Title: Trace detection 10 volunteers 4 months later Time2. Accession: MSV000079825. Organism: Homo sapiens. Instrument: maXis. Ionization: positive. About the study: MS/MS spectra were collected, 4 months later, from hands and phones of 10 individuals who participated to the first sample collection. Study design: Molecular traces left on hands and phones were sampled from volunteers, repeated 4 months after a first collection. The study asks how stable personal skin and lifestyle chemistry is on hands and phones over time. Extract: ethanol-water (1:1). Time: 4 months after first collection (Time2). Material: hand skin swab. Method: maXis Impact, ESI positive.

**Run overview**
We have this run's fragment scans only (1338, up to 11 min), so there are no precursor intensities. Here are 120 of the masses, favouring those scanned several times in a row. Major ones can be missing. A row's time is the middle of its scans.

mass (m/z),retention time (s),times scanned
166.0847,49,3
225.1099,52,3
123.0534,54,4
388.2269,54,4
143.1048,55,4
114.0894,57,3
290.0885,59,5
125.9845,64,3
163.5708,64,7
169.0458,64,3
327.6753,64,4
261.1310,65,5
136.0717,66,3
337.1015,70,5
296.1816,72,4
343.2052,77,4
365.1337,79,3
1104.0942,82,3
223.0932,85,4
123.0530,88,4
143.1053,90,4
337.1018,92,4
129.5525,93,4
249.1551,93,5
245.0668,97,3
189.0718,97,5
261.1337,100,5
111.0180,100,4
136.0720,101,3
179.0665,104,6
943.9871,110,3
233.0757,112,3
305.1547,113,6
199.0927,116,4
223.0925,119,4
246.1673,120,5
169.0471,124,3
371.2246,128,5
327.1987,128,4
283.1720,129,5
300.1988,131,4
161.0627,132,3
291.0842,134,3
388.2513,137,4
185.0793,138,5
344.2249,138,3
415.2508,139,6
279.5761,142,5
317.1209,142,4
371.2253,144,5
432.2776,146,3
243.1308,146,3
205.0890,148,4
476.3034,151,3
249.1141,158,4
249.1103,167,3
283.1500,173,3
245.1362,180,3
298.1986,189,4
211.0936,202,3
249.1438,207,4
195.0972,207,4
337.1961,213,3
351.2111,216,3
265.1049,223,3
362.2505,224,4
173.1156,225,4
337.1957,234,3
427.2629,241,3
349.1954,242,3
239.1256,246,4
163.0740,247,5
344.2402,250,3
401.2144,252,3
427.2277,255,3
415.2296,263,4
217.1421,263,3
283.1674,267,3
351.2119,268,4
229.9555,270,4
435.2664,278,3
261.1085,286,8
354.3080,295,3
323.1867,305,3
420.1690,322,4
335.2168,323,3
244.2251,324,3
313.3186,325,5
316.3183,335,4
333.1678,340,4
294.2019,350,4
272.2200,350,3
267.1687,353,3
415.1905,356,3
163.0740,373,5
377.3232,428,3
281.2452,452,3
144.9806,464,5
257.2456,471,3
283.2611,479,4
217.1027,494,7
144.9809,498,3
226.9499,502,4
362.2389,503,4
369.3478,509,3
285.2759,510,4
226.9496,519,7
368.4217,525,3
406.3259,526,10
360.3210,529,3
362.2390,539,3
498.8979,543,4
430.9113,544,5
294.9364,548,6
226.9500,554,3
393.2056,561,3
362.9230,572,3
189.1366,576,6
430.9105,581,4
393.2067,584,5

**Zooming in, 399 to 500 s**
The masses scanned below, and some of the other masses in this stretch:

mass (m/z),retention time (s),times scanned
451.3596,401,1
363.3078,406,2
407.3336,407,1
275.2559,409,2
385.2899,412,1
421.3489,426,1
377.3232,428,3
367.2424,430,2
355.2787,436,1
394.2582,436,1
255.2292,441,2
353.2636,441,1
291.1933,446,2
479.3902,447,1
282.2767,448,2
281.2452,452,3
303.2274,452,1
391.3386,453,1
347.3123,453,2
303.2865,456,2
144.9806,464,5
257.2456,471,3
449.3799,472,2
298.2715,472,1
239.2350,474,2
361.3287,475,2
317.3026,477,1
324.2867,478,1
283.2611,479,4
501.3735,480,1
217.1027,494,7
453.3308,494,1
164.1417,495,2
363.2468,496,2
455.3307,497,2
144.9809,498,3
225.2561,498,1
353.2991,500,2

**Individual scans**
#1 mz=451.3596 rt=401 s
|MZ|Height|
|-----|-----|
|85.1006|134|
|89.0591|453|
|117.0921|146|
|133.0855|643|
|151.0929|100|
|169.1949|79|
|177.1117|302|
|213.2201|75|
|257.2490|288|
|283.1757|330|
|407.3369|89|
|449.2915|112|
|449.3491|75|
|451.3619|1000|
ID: C24H51O7+; most likely C24H50O7 as [M+H]+. No structure assigned. Estimated probability 0.96. Likely class: Organooxygen compounds.
Ranked candidates for C24H50O7 [M+H]+:
- Hexaethylene glycol monododecyl ether, CCCCCCCCCCCCOCCOCCOCCOCCOCCOCCO: 46%
- something else: 54%
Assigned peaks:
- 451.3619 = precursor
- 407.3369 = C22H47O6+ (loss of C2H4O)
- 283.1757 = C12H27O7+ (loss of C12H24)
- 257.2490 = C16H33O2+ (loss of C8H18O5)
- 213.2201 = C14H29O+
- 169.1949 = C12H25+
- 117.0921 = C6H13O2+
- 85.1006 = C6H13+

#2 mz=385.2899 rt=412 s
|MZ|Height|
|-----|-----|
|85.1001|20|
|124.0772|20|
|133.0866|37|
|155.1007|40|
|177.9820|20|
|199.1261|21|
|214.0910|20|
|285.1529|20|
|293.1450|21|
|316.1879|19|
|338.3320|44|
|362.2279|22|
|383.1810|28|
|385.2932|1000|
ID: Tentative composition C20H42NaO5+. Another ion of the same compound would help confirm this.

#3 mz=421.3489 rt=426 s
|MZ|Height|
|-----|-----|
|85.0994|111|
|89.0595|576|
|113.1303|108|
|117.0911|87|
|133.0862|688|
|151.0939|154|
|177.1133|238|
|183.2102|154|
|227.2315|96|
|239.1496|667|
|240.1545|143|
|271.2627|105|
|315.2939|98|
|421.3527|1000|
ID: C23H49O6+; most likely C23H48O6 as [M+H]+. No structure assigned. Estimated probability 0.93.
Ranked candidates for C23H48O6 [M+H]+:
- 2-[2-[2-[2-(2-tridecoxyethoxy)ethoxy]ethoxy]ethoxy]ethanol, CCCCCCCCCCCCCOCCOCCOCCOCCOCCO: 46%
- CC(C)CC(C)CC(C)CC(C)COCCOCCOCCOCCOCCO: 4%
- CC(C)CC(C)CCCC(C)CCOCCOCCOCCOCCOCCO: 3%
- something else: 47%
Assigned peaks:
- 421.3527 = precursor
- 271.2627 = C17H35O2+ (loss of C6H14O4)
- 239.1496 = C10H23O6+ (loss of C13H26)
- 183.2102 = C13H27+
- 117.0911 = C6H13O2+
- 85.0994 = C6H13+

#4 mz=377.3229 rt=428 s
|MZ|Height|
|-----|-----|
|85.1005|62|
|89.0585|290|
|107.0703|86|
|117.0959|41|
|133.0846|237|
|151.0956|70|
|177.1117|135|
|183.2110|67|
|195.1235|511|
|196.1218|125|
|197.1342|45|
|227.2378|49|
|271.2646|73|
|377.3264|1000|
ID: C21H45O5+; most likely C21H44O5 as [M+H]+. No structure assigned. Estimated probability 0.93.
Ranked candidates for C21H44O5 [M+H]+:
- 2-[2-[2-(2-tridecoxyethoxy)ethoxy]ethoxy]ethanol, CCCCCCCCCCCCCOCCOCCOCCOCCO: 43%
- 2-[2-[2-[2-(11-methyldodecoxy)ethoxy]ethoxy]ethoxy]ethanol, CC(C)CCCCCCCCCCOCCOCCOCCOCCO: 5%
- something else: 52%
Assigned peaks:
- 377.3264 = precursor
- 271.2646 = C17H35O2+ (loss of C4H10O3)
- 227.2378 = C15H31O+ (loss of C6H14O4)
- 195.1235 = C8H19O5+ (loss of C13H26)
- 183.2110 = C13H27+ (loss of C8H18O5)
- 151.0956 = C6H15O4+
- 107.0703 = C4H11O3+
- 85.1005 = C6H13+

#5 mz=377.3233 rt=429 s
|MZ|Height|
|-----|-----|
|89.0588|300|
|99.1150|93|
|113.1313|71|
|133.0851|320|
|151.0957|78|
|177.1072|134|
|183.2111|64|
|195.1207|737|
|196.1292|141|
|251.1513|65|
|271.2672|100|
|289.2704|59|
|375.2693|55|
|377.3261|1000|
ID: C21H45O5+; most likely C21H44O5 as [M+H]+. No structure assigned. Estimated probability 0.92.
Ranked candidates for C21H44O5 [M+H]+:
- 2-[2-[2-(2-tridecoxyethoxy)ethoxy]ethoxy]ethanol, CCCCCCCCCCCCCOCCOCCOCCOCCO: 43%
- 2-[2-[2-[2-(11-methyldodecoxy)ethoxy]ethoxy]ethoxy]ethanol, CC(C)CCCCCCCCCCOCCOCCOCCOCCO: 5%
- something else: 52%
Assigned peaks:
- 377.3261 = precursor
- 289.2704 = C17H37O3+ (loss of C4H8O2)
- 195.1207 = C8H19O5+ (loss of C13H26)
- 183.2111 = C13H27+ (loss of C8H18O5)
- 151.0957 = C6H15O4+
- 113.1313 = C8H17+
- 99.1150 = C7H15+

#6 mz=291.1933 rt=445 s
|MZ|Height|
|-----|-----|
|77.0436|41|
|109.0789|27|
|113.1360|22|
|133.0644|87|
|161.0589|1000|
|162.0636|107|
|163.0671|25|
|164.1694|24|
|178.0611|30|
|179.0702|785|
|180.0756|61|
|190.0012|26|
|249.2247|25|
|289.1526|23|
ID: Best structure, with high confidence: Octinoxate, CCCCC(CC)COC(=O)C=Cc1ccc(OC)cc1 (C18H26O3, [M+H]+). Estimated probability 0.98. Likely class: Cinnamic acids and derivatives.
Ranked candidates for C18H26O3 [M+H]+:
- Octinoxate, CCCCC(CC)COC(=O)C=Cc1ccc(OC)cc1: 98%
- something else: 2%
Assigned peaks:
- 179.0702 = C10H11O3+ from *OC(=O)C=Cc1ccc(OC)cc1
- 161.0589 = C10H9O2+ from *C(=O)C=Cc1ccc(OC)cc1
- 133.0644 = C9H9O+ from *C=Cc1ccc(OC)cc1

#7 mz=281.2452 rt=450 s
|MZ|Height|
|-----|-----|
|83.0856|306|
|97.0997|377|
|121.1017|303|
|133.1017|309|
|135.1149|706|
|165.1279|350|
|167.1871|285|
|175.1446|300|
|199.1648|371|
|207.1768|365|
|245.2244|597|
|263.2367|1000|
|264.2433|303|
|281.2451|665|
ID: Composition C18H33O2+; not identified further. Estimated probability 0.90.
Assigned peaks:
- 281.2451 = precursor
- 263.2367 = C18H31O+ (loss of H2O)
- 245.2244 = C18H29+ (loss of 2 H2O)
- 165.1279 = C11H17O+ (loss of C7H16O)
- 135.1149 = C10H15+ (loss of C8H18O2)
- 133.1017 = C10H13+
- 121.1017 = C9H13+ (loss of C9H20O2)
- 97.0997 = C7H13+ (loss of C11H20O2)
- 83.0856 = C6H11+ (loss of C12H22O2)

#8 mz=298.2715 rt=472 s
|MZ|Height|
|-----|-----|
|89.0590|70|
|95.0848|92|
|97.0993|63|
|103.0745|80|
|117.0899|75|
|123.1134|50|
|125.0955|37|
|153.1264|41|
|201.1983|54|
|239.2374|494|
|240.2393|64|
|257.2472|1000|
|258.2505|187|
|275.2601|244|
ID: Composition C18H36NO2+; not identified further. Estimated probability 0.95.
Assigned peaks:
- 257.2472 = C16H33O2+ (loss of C2H3N)
- 239.2374 = C16H31O+ (loss of C2H5NO)
- 153.1264 = C10H17O+ (loss of C8H19NO)
- 117.0899 = C6H13O2+ (loss of C12H23N)
- 103.0745 = C5H11O2+ (loss of C13H25N)
- 97.0993 = C7H13+
- 95.0848 = C7H11+

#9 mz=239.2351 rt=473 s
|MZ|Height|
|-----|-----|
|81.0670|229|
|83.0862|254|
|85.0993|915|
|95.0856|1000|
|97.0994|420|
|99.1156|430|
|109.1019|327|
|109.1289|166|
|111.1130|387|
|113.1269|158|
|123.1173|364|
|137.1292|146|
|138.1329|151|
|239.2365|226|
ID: Composition C16H31O+; not identified further. Estimated probability 1.00. Likely class: Fatty Acyls.
Assigned peaks:
- 239.2365 = precursor
- 123.1173 = C9H15+ (loss of C7H16O)
- 109.1019 = C8H13+ (loss of C8H18O)
- 99.1156 = C7H15+ (loss of C9H16O)
- 97.0994 = C7H13+ (loss of C9H18O)
- 95.0856 = C7H11+ (loss of C9H20O)
- 85.0993 = C6H13+ (loss of C10H18O)
- 83.0862 = C6H11+ (loss of C10H20O)

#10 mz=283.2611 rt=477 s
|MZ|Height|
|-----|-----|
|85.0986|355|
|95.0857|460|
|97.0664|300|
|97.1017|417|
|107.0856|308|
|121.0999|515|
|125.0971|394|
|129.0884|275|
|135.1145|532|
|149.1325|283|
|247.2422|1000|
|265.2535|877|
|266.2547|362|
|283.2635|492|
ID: Composition C18H35O2+; not identified further. Estimated probability 1.00.
Assigned peaks:
- 283.2635 = precursor
- 265.2535 = C18H33O+ (loss of H2O)
- 247.2422 = C18H31+ (loss of 2 H2O)
- 149.1325 = C11H17+
- 125.0971 = C8H13O+ (loss of C10H22O)
- 121.0999 = C9H13+
- 107.0856 = C8H11+
- 97.1017 = C7H13+ (loss of C11H22O2)
- 97.0664 = C6H9O+ (loss of C12H26O)
- 95.0857 = C7H11+ (loss of C11H24O2)

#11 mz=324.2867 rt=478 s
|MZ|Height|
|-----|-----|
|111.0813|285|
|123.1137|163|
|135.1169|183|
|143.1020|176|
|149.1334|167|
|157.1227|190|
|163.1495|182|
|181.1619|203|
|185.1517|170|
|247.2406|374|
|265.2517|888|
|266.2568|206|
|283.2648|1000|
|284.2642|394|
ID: Composition C20H38NO2+; not identified further. Estimated probability 0.98.
Assigned peaks:
- 283.2648 = C18H35O2+ (loss of C2H3N)
- 265.2517 = C18H33O+ (loss of C2H5NO)
- 247.2406 = C18H31+ (loss of C2H7NO2)
- 185.1517 = C11H21O2+ (loss of C9H17N)
- 163.1495 = C12H19+ (loss of C8H19NO2)
- 157.1227 = C9H17O2+ (loss of C11H21N)
- 149.1334 = C11H17+ (loss of C9H21NO2)
- 135.1169 = C10H15+ (loss of C10H23NO2)
- 111.0813 = C7H11O+

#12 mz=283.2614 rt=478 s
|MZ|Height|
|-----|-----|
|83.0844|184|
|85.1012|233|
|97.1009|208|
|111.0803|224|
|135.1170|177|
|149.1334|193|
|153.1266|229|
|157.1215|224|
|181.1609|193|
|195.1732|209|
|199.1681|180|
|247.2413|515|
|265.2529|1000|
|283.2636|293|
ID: Composition C18H35O2+; not identified further. Estimated probability 1.00.
Assigned peaks:
- 283.2636 = precursor
- 265.2529 = C18H33O+ (loss of H2O)
- 247.2413 = C18H31+ (loss of 2 H2O)
- 199.1681 = C12H23O2+ (loss of C6H12)
- 195.1732 = C13H23O+ (loss of C5H12O)
- 157.1215 = C9H17O2+ (loss of C9H18)
- 153.1266 = C10H17O+ (loss of C8H18O)
- 149.1334 = C11H17+
- 135.1170 = C10H15+
- 111.0803 = C7H11O+ (loss of C11H24O)
- 97.1009 = C7H13+ (loss of C11H22O2)
- 85.1012 = C6H13+ (loss of C12H22O2)
- 83.0844 = C6H11+

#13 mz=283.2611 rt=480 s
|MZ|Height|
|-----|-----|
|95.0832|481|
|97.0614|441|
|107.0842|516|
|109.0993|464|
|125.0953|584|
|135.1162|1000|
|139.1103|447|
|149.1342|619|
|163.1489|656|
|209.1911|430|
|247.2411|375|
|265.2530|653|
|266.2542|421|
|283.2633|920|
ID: Composition C18H35O2+; not identified further. Estimated probability 0.93. Likely class: Fatty Acyls. May be an in-source fragment.
Assigned peaks:
- 283.2633 = precursor
- 265.2530 = C18H33O+ (loss of H2O)
- 247.2411 = C18H31+ (loss of 2 H2O)
- 209.1911 = C14H25O+ (loss of C4H10O)
- 149.1342 = C11H17+
- 139.1103 = C9H15O+ (loss of C9H20O)
- 135.1162 = C10H15+
- 125.0953 = C8H13O+ (loss of C10H22O)
- 109.0993 = C8H13+ (loss of C10H22O2)
- 107.0842 = C8H11+

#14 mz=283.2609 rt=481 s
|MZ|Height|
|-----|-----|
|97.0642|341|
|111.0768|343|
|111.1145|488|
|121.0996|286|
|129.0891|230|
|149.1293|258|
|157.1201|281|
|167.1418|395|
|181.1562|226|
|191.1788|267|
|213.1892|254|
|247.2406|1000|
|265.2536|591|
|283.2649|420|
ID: Composition C18H35O2+; not identified further. Estimated probability 0.97.
Assigned peaks:
- 283.2649 = precursor
- 265.2536 = C18H33O+ (loss of H2O)
- 247.2406 = C18H31+ (loss of 2 H2O)
- 167.1418 = C11H19O+ (loss of C7H16O)
- 129.0891 = C7H13O2+ (loss of C11H22)
- 121.0996 = C9H13+
- 97.0642 = C6H9O+ (loss of C12H26O)

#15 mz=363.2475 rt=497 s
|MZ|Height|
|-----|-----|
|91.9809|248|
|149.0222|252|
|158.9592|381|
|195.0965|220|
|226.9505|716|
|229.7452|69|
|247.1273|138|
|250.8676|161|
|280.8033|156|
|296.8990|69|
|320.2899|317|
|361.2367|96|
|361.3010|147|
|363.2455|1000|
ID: Tentative composition C22H35O4+. This scan alone may not settle the call.

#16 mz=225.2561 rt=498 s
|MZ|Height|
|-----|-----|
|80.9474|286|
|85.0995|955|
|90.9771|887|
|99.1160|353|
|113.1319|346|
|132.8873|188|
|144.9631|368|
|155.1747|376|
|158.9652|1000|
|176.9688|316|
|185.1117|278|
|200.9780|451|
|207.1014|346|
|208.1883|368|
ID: Tentative composition C16H33+. The call may need more than this one scan. Some main peaks are unassigned, so the spectrum may be mixed.

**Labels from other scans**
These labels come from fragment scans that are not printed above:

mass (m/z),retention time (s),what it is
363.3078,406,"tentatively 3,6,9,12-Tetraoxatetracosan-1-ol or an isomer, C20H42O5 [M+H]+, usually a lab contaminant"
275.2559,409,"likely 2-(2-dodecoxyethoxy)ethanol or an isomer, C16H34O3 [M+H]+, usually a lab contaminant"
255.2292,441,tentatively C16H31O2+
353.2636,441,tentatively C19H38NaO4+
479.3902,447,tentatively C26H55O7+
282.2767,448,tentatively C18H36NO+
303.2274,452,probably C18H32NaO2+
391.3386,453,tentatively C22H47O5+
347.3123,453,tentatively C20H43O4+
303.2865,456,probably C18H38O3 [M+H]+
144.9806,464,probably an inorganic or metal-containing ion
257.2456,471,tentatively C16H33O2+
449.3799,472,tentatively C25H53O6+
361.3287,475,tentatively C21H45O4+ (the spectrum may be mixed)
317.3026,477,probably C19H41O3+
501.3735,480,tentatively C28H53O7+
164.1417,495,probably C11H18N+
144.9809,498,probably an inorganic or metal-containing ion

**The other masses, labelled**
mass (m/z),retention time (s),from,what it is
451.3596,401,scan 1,"probably C24H50O7 [M+H]+, in a PEG-type series, so probably a contaminant"
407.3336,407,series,"probably an ethoxylated polymer, in a series with steps of C2H4O"
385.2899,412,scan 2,tentatively C20H42NaO5+
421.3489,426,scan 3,"probably C23H48O6 [M+H]+, in a PEG-type series, so probably a contaminant"
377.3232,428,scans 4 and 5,"probably C21H44O5 [M+H]+, in a PEG-type series, so probably a contaminant"
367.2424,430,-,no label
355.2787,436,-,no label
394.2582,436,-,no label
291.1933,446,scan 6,"Octinoxate, C18H26O3 [M+H]+, usually a lab contaminant"
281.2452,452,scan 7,C18H33O2+
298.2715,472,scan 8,C18H36NO2+
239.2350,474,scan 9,C16H31O+
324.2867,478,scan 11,C20H38NO2+
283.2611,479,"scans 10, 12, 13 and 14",C18H35O2+
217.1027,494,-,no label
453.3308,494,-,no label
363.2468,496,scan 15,tentatively C22H35O4+
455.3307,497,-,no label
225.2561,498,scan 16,tentatively C16H33+ (the spectrum may be mixed)
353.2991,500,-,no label